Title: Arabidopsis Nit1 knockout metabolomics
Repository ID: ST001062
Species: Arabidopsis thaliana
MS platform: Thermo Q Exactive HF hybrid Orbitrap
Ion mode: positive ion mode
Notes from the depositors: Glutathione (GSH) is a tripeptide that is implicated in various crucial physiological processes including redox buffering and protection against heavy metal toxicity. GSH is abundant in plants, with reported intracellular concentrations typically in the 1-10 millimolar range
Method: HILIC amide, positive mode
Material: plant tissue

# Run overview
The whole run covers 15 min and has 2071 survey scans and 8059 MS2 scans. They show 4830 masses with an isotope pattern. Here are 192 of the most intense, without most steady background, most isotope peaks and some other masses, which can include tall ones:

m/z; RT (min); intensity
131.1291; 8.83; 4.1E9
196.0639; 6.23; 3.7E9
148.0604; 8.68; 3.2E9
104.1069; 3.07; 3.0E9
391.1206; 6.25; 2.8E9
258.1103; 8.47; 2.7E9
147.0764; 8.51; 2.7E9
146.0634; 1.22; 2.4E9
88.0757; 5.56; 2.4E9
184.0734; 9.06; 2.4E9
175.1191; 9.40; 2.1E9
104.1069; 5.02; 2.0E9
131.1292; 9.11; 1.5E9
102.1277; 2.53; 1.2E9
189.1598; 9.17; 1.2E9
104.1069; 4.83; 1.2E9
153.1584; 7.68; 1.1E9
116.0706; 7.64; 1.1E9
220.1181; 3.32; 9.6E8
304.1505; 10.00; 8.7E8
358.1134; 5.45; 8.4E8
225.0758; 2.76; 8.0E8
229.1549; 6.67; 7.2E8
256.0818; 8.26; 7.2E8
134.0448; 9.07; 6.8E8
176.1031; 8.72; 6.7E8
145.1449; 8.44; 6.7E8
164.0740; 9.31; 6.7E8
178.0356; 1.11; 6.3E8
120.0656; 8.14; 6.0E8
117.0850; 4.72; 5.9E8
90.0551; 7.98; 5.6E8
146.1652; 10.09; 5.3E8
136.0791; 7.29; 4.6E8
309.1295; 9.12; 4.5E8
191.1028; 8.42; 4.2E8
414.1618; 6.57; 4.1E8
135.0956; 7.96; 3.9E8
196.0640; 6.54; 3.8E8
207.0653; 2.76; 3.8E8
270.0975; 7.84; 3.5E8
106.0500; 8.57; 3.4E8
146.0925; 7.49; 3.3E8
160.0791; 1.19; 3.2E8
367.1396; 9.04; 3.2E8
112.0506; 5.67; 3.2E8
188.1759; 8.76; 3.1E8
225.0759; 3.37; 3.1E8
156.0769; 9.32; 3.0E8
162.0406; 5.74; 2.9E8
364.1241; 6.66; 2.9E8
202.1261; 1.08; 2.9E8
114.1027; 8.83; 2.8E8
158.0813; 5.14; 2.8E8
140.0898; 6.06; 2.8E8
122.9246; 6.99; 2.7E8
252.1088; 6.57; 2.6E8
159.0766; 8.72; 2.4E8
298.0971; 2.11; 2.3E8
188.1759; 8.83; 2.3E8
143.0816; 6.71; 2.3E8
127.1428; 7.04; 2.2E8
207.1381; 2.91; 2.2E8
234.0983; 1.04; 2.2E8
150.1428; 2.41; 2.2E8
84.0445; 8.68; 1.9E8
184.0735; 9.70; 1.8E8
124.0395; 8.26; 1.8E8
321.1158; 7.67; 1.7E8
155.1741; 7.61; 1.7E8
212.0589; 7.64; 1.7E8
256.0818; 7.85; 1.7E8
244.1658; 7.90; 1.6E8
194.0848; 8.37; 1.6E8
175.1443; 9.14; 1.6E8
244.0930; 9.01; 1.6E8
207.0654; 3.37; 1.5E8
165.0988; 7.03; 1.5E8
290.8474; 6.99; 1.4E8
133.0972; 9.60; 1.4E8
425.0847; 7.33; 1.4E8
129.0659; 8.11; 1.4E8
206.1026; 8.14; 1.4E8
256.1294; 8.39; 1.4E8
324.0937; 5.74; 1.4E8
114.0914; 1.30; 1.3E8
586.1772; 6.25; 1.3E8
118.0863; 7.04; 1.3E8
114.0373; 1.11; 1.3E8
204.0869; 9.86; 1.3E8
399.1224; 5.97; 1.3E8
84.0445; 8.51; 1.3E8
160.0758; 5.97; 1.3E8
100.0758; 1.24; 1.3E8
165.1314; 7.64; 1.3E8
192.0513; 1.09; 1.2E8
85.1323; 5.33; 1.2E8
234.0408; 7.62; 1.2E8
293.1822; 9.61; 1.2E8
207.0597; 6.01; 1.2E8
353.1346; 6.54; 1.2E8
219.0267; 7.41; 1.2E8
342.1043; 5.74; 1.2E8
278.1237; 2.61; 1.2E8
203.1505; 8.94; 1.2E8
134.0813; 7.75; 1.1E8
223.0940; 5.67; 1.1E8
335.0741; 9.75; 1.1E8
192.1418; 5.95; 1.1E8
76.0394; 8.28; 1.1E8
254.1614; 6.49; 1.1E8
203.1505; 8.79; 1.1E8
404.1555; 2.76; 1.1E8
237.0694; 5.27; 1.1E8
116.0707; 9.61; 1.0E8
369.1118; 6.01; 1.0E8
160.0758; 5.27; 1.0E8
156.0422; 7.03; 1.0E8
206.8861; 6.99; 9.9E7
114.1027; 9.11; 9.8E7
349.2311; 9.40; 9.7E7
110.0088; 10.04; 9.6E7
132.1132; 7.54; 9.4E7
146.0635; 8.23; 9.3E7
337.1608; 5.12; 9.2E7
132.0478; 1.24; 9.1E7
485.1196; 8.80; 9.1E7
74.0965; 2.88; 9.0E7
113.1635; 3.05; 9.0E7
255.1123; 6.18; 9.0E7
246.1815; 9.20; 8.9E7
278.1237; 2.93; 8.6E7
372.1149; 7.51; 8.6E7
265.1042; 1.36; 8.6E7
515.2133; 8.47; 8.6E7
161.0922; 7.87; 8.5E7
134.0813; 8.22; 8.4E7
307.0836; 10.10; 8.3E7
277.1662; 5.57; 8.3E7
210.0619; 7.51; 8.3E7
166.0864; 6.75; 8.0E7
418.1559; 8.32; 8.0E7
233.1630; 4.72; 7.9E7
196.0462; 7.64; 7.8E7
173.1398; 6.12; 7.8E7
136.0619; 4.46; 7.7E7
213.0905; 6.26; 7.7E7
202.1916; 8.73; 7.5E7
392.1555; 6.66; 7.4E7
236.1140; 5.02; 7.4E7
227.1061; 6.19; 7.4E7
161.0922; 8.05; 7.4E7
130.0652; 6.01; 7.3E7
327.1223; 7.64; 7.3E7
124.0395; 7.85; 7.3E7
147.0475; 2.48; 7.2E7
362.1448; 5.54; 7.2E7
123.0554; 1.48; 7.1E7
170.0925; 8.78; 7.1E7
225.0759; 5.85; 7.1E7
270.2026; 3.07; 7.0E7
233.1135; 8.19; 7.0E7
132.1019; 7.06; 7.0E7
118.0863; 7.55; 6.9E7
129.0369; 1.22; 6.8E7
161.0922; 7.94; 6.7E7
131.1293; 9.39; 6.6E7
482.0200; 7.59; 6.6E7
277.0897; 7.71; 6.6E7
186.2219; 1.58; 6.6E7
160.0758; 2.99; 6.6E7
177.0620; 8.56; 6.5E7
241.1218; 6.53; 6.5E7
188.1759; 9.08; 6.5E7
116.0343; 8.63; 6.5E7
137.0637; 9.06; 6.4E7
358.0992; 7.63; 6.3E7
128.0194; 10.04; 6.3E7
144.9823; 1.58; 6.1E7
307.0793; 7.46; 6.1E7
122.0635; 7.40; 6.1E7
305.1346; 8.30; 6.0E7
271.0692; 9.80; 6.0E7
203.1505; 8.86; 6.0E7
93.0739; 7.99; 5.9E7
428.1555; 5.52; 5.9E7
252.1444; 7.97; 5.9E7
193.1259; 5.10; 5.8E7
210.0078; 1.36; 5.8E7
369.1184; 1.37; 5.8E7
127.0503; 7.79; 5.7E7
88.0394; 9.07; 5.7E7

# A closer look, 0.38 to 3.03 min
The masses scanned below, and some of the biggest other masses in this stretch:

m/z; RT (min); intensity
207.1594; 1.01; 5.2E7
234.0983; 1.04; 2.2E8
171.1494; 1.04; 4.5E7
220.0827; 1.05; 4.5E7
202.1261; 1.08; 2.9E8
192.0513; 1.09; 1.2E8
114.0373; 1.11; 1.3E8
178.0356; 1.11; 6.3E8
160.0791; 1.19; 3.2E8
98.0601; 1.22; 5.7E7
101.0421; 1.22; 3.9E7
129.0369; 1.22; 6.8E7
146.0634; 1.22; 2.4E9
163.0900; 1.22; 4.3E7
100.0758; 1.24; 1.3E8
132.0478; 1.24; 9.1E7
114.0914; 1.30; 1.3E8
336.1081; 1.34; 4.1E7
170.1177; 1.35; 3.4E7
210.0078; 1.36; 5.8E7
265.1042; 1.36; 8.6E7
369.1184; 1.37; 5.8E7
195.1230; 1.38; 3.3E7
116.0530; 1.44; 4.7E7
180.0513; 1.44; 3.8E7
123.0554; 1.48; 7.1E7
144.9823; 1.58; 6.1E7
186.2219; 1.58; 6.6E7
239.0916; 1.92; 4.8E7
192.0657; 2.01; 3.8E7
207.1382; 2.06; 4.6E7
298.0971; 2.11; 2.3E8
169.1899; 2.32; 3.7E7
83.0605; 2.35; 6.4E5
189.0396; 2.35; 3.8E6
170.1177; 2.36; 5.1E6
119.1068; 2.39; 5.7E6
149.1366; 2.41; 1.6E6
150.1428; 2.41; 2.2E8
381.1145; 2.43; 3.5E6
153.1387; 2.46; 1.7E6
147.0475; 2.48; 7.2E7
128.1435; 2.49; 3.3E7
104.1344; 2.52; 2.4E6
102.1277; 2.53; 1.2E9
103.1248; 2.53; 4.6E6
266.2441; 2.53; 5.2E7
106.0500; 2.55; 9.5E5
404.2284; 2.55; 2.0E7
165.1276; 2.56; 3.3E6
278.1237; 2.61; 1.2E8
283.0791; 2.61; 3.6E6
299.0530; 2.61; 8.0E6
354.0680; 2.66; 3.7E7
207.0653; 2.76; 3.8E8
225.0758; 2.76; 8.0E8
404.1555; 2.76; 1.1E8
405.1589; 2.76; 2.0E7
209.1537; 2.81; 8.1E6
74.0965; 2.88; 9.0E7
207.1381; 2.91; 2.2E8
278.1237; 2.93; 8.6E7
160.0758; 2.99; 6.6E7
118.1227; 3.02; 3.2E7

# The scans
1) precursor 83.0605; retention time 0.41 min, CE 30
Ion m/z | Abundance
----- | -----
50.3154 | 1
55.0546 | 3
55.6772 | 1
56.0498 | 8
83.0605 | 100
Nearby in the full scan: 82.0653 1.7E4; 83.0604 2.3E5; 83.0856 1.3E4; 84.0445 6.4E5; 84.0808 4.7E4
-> Likely formula C4H6N2 ([M+H]+, ion C4H7N2+).
Peaks: 56.0498 = C3H6N+ (loss of HCN); 83.0605 = precursor
Structure candidates for C4H6N2 [M+H]+, most likely first: Fomepizole, Cc1cn[nH]c1, p=0.09; 4-methylimidazole, Cc1cnc[nH]1, p=0.05; N-methylpyrazole, Cn1cccn1, p=0.04; 5-methyl-1H-pyrazole, Cc1ccn[nH]1, p=0.03; 1-Methylimidazole, Cn1ccnc1, p=0.03; something else, p=0.76

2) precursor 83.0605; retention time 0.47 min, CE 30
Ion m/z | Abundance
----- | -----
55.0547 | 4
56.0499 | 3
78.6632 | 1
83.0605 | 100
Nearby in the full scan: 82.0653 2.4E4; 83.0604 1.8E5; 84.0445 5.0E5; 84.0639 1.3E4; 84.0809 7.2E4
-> Likely formula C4H6N2 ([M+H]+, ion C4H7N2+).

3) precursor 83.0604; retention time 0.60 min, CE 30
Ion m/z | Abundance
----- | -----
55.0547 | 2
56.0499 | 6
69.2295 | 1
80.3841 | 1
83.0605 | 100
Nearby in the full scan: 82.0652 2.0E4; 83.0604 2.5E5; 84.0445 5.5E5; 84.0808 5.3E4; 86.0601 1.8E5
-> Likely formula C4H6N2 ([M+H]+, ion C4H7N2+).
Peaks: 56.0499 = C3H6N+ (loss of HCN); 83.0605 = precursor
Structure candidates for C4H6N2 [M+H]+, most likely first: Fomepizole, Cc1cn[nH]c1, p=0.09; 4-methylimidazole, Cc1cnc[nH]1, p=0.05; N-methylpyrazole, Cn1cccn1, p=0.04; 5-methyl-1H-pyrazole, Cc1ccn[nH]1, p=0.03; 1-Methylimidazole, Cn1ccnc1, p=0.03; something else, p=0.76

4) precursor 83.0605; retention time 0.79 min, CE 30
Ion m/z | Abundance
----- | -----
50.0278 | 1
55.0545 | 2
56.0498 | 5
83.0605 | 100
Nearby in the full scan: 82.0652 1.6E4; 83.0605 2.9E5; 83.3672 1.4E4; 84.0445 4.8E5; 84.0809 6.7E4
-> Likely formula C4H6N2 ([M+H]+, ion C4H7N2+).
Peaks: 56.0498 = C3H6N+ (loss of HCN); 83.0605 = precursor
Structure candidates for C4H6N2 [M+H]+, most likely first: Fomepizole, Cc1cn[nH]c1, p=0.18; 2-Methylimidazole, Cc1ncc[nH]1, p=0.05; 1-Methylimidazole, Cn1ccnc1, p=0.05; something else, p=0.72

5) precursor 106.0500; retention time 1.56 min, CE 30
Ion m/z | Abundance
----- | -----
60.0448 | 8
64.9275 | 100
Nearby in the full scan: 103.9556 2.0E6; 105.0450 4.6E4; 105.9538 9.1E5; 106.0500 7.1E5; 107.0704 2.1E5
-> Ion formula C3H8NO3+; adduct and structure open. Much of the strong signal is not assigned to this ion. The spectrum may be mixed.

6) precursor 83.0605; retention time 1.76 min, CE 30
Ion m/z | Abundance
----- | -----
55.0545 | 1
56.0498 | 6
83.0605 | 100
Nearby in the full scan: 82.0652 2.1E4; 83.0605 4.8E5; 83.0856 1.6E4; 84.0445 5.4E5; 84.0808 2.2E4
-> Likely formula C4H6N2 ([M+H]+, ion C4H7N2+). A better scan would help confirm this.
Peaks: 56.0498 = C3H6N+ (loss of HCN); 83.0605 = precursor
Structure candidates for C4H6N2 [M+H]+, most likely first: Fomepizole, Cc1cn[nH]c1, p=0.31; 4-methylimidazole, Cc1cnc[nH]1, p=0.04; 1-Methylimidazole, Cn1ccnc1, p=0.04; something else, p=0.61

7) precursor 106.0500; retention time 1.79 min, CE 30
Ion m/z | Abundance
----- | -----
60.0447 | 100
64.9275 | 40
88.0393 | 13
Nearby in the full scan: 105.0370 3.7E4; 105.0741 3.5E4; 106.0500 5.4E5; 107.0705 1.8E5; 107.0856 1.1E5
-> Likely formula C3H7NO3 ([M+H]+, ion C3H8NO3+).
Peaks: 60.0447 = C2H6NO+ (loss of CH2O2); 88.0393 = C3H6NO2+ (loss of H2O)
Structure candidates for C3H7NO3 [M+H]+, most likely first: SERINE, NC(CO)C(=O)O, p=0.41; something else, p=0.59

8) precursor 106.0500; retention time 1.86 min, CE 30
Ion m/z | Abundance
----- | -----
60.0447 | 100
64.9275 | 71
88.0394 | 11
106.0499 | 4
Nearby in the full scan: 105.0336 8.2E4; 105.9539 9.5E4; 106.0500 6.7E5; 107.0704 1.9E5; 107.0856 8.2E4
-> Likely formula C3H7NO3 ([M+H]+, ion C3H8NO3+).
Peaks: 60.0447 = C2H6NO+ (loss of CH2O2); 88.0394 = C3H6NO2+ (loss of H2O); 106.0499 = precursor
Structure candidates for C3H7NO3 [M+H]+, most likely first: SERINE, NC(CO)C(=O)O, p=0.41; something else, p=0.59

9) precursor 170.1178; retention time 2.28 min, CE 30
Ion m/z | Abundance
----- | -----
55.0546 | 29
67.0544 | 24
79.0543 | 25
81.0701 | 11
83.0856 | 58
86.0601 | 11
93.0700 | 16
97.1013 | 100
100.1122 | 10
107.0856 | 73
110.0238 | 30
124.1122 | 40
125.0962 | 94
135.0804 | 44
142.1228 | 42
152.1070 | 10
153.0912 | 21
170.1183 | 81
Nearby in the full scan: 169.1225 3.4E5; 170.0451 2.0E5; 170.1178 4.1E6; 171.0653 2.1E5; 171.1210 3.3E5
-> Ion formula C9H16NO2+; adduct and structure open.
Peaks: 55.0546 = C4H7+; 67.0544 = C5H7+; 79.0543 = C6H7+ (loss of C3H9NO2); 81.0701 = C6H9+ (loss of C3H7NO2); 83.0856 = C6H11+ (loss of C3H5NO2); 86.0601 = C4H8NO+ (loss of C5H8O); 93.0700 = C7H9+ (loss of C2H7NO2); 97.1013 = C7H13+ (loss of C2H3NO2); 100.1122 = C6H14N+ (loss of C3H2O2); 107.0856 = C8H11+ (loss of CH5NO2); 124.1122 = C8H14N+ (loss of CH2O2); 125.0962 = C8H13O+ (loss of CH3NO); 135.0804 = C9H11O+ (loss of H2O + NH3); 142.1228 = C8H16NO+ (loss of CO); 152.1070 = C9H14NO+ (loss of H2O); 153.0912 = C9H13O2+ (loss of NH3); 170.1183 = precursor

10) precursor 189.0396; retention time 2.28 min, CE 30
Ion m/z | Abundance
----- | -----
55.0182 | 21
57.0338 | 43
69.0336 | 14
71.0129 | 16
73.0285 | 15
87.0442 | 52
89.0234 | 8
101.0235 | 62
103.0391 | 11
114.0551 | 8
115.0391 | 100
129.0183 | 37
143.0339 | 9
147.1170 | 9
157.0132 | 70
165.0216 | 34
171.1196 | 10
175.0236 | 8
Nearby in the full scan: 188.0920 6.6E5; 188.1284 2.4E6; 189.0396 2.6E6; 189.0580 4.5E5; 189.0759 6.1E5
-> Ion formula C7H9O6+; adduct and structure open.
Peaks: 55.0182 = C3H3O+; 57.0338 = C3H5O+; 69.0336 = C4H5O+; 71.0129 = C3H3O2+; 73.0285 = C3H5O2+; 87.0442 = C4H7O2+; 89.0234 = C3H5O3+; 101.0235 = C4H5O3+ (loss of C3H4O3); 103.0391 = C4H7O3+ (loss of C3H2O3); 115.0391 = C5H7O3+ (loss of C2H2O3); 129.0183 = C5H5O4+ (loss of C2H4O2); 143.0339 = C6H7O4+ (loss of CH2O2); 157.0132 = C6H5O5+ (loss of CH4O); 175.0236 = C6H7O6+ (loss of CH2)

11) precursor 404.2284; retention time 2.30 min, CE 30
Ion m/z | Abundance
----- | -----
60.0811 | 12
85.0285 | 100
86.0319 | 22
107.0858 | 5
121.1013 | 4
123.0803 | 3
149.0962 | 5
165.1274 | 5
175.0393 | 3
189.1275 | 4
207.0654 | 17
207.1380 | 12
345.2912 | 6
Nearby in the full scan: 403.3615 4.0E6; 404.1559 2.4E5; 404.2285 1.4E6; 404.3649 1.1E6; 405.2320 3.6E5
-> Likely formula C19H30O8 ([M+NH4]+, ion C19H34NO8+).
Peaks: 85.0285 = C4H5O2+; 107.0858 = C8H11+; 149.0962 = C10H13O+; 165.1274 = C11H17O+; 207.0654 = C11H11O4+; 207.1380 = C13H19O2+

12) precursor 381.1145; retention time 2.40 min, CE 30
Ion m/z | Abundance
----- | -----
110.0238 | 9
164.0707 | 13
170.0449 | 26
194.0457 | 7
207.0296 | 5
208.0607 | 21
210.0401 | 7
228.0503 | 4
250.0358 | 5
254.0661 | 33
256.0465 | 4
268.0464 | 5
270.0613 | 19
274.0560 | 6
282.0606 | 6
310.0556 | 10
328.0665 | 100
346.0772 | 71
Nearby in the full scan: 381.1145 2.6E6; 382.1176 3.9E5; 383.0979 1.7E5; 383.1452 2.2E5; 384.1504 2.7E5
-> Likely formula C13H17NO11 ([M+NH4]+, ion C13H21N2O11+).
Peaks: 110.0238 = C5H4NO2+; 164.0707 = C9H10NO2+; 170.0449 = C7H8NO4+; 194.0457 = C9H8NO4+; 207.0296 = C10H7O5+; 208.0607 = C10H10NO4+; 228.0503 = C9H10NO6+; 254.0661 = C11H12NO6+; 270.0613 = C11H12NO7+; 274.0560 = C10H12NO8+; 282.0606 = C12H12NO7+; 310.0556 = C13H12NO8+; 328.0665 = C13H14NO9+ (loss of 2 H2O + NH3); 346.0772 = C13H16NO10+ (loss of H2O + NH3)

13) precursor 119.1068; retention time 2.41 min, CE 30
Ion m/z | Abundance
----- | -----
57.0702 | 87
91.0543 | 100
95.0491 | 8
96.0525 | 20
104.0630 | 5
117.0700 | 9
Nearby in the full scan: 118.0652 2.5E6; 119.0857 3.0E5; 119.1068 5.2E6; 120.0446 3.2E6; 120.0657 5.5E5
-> Likely formula C6H14O2 ([M+H]+, ion C6H15O2+).

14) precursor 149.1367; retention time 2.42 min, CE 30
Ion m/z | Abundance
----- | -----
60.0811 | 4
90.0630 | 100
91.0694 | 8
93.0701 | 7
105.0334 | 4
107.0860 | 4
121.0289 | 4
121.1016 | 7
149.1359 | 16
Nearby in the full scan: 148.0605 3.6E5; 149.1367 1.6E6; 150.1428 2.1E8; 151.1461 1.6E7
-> Mass differences fit C3H9N to 90.0630.

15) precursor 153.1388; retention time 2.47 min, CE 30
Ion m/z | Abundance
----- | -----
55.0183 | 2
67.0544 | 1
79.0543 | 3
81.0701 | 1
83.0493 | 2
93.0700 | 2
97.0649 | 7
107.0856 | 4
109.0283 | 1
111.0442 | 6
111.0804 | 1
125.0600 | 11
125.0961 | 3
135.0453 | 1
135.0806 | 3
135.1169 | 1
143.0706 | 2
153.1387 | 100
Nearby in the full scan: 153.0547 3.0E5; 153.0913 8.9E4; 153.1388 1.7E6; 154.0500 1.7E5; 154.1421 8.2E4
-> Tentative composition C9H17N2+. This spectrum alone may not be enough to confirm it.

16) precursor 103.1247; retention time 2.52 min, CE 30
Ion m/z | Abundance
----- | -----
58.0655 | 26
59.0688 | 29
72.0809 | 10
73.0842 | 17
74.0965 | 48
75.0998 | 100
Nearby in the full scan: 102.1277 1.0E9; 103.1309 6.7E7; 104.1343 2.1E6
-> Fragments with one fitting formula: 74.0965 C4H12N+, 72.0809 C4H10N+, 58.0655 C3H8N+. The spectrum may be mixed.

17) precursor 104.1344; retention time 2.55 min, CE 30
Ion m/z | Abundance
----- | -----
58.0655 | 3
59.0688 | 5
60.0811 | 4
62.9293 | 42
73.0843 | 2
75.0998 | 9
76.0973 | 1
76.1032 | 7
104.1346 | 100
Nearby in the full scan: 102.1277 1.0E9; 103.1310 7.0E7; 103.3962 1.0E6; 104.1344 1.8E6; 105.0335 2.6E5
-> Mass differences fit C2H4 to 76.1032.

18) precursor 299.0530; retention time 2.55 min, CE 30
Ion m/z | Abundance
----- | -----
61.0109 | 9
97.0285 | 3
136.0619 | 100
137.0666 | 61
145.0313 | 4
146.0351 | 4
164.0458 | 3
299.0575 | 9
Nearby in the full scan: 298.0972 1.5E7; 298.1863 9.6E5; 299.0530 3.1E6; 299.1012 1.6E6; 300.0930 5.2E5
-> Ion formula C11H16KO7+; adduct and structure open. Another ion of the same compound would help confirm this. Much of the strong signal is not assigned to this ion.

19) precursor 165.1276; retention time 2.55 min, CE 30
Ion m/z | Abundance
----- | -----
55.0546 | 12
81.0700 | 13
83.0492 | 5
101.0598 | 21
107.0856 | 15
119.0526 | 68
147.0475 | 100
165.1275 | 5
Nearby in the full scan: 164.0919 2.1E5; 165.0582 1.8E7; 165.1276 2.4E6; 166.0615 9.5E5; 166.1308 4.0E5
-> Tentative composition C11H17O+. Much of the strong signal is not assigned to this ion. The spectrum may be mixed.

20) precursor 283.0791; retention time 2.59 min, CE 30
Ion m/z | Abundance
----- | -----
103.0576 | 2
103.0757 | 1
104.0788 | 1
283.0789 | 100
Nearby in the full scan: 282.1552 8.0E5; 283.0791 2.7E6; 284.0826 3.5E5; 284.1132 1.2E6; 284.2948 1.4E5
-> Appears at about the same time as scan 18, and the two masses fit one molecule, C11H16O7, as [M+K]+ there and [M+Na]+ here. That would make the ion C11H16NaO7+.

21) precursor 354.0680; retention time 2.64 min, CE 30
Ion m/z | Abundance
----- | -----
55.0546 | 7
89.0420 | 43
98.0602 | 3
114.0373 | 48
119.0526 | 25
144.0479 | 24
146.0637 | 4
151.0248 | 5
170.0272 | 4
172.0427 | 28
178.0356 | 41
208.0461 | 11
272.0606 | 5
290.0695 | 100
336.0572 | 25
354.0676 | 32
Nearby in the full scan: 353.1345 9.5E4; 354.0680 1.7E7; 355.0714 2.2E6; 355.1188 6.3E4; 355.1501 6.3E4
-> Mass differences fit H2O to 336.0572, C6H8O6 to 178.0356. Candidate ion formulas, none certain: C12H20NO7S2+ 0.62. Under C12H20NO7S2+: assigned product ions: 336.0572 C12H18NO6S2+, 290.0695 C11H16NO6S+, 172.0427 C7H10NO2S+, 170.0272 C7H8NO2S+, 146.0637 C6H12NOS+, 144.0479 C6H10NOS+, 119.0526 C5H11OS+, 114.0373 C5H8NS+, 89.0420 C4H9S+, 55.0546 C4H7+.

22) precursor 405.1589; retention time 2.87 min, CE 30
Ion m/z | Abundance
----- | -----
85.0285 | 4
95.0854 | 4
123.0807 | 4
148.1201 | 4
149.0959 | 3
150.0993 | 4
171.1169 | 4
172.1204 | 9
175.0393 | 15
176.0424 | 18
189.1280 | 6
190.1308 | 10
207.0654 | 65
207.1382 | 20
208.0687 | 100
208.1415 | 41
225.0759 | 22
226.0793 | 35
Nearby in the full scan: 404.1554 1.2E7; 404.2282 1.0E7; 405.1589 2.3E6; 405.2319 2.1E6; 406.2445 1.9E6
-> Ion formula C17H26NO10+; adduct and structure open. The selected precursor is its M+1 isotope peak.

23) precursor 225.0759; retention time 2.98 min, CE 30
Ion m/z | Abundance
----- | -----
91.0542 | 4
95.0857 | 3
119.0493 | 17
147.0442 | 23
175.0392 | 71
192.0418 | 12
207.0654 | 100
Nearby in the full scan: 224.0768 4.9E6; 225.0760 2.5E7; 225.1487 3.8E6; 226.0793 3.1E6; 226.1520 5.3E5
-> Putatively Sinapic acid (C11H12O5, [M+H]+): O(C)c1cc(C=CC(=O)O)cc(OC)c1O.
Peaks: 91.0542 = C7H7+ benzyl/tropylium; 119.0493 = C8H7O+; 147.0442 = C9H7O2+ coumaroyl acylium; 175.0392 = C10H7O3+; 192.0418 = C10H8O4+•; 207.0654 = C11H11O4+ (loss of H2O)

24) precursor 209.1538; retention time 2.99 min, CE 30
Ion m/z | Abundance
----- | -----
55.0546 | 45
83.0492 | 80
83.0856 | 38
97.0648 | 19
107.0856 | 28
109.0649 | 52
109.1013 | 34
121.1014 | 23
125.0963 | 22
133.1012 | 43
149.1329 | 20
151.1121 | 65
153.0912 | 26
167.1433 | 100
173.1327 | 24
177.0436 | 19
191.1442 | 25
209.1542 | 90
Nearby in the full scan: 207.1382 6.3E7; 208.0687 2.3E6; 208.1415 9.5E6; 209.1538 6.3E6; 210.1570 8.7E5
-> Ion formula C13H21O2+; adduct and structure open.
Peaks: 55.0546 = C4H7+; 83.0492 = C5H7O+; 83.0856 = C6H11+; 97.0648 = C6H9O+; 107.0856 = C8H11+; 109.0649 = C7H9O+; 109.1013 = C8H13+; 121.1014 = C9H13+ (loss of C4H8O2); 125.0963 = C8H13O+ (loss of C5H8O); 133.1012 = C10H13+ (loss of C3H8O2); 149.1329 = C11H17+ (loss of C2H4O2); 151.1121 = C10H15O+ (loss of C3H6O); 153.0912 = C9H13O2+ (loss of C4H8); 167.1433 = C11H19O+ (loss of C2H2O); 173.1327 = C13H17+ (loss of 2 H2O); 209.1542 = precursor

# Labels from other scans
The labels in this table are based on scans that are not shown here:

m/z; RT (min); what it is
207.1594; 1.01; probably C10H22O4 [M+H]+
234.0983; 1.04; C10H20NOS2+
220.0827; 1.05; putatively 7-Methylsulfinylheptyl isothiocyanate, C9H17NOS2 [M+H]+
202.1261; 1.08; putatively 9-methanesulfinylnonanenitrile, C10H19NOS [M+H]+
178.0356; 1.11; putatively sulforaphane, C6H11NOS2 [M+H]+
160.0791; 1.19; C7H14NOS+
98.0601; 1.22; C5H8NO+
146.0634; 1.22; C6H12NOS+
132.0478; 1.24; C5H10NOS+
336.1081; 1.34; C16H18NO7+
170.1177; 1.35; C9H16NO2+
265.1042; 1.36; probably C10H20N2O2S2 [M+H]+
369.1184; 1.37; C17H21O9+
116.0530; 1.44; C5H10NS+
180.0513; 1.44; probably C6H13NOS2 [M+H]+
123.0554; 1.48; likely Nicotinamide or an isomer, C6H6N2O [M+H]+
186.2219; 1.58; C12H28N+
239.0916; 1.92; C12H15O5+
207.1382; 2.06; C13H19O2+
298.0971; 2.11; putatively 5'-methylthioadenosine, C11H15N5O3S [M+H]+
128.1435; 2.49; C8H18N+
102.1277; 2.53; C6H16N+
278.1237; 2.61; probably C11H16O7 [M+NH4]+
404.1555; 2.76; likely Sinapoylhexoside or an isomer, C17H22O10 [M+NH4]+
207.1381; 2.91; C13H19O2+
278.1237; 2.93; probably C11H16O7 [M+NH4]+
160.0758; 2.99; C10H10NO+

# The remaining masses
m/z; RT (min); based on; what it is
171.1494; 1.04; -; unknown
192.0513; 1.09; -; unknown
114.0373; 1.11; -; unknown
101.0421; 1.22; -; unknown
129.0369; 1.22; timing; probably [M+H-NH3]+ of the molecule that gives 146.0634 (C6H11NOS)
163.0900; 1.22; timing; probably [M+NH4]+ of the molecule that gives 146.0634 (C6H11NOS)
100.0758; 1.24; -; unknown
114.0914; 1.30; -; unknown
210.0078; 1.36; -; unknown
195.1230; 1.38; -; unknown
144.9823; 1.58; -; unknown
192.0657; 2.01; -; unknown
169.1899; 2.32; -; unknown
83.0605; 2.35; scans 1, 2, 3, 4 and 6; probably C4H6N2 [M+H]+
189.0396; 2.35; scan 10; C7H9O6+
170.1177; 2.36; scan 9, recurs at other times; C9H16NO2+ (perhaps background, or a peak's tail)
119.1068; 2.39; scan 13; probably C6H14O2 [M+H]+
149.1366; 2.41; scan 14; unknown
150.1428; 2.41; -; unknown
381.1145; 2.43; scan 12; probably C13H17NO11 [M+NH4]+
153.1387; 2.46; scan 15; tentatively C9H17N2+
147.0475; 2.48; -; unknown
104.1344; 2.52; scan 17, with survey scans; probably an isotope peak of 102.1277
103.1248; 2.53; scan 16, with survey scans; probably an isotope peak of 102.1277
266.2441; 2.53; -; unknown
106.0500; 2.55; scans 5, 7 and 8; probably C3H7NO3 [M+H]+
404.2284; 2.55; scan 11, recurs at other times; probably C19H30O8 [M+NH4]+ (perhaps background, or a peak's tail)
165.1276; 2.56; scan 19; tentatively C11H17O+ (the spectrum may be mixed)
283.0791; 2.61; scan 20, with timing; probably [M+Na]+ of the molecule that gives 278.1237 (C11H16O7)
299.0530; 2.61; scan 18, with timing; probably [M+K]+ of the molecule that gives 278.1237 (C11H16O7)
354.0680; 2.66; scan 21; unknown
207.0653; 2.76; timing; probably [M+H-H2O]+ of the molecule that gives 225.0758 (putatively Sinapic acid)
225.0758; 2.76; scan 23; putatively Sinapic acid, C11H12O5 [M+H]+
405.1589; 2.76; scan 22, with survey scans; probably an isotope peak of 404.1555
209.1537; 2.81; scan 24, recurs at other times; C13H21O2+ (perhaps background, or a peak's tail)
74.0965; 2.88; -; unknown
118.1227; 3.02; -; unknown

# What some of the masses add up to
- At 1.22 min, 3 masses probably come from one molecule, C6H11NOS: 146.0634 [M+H]+, 163.0900 [M+NH4]+ and 129.0369 [M+H-NH3]+.
- At 2.61 min, 3 masses probably come from one molecule, C11H16O7: 278.1237 [M+NH4]+, 283.0791 [M+Na]+ and 299.0530 [M+K]+.
- At 2.76 min, 2 masses probably come from one molecule, putatively Sinapic acid (C11H12O5): 225.0758 [M+H]+ and 207.0653 [M+H-H2O]+.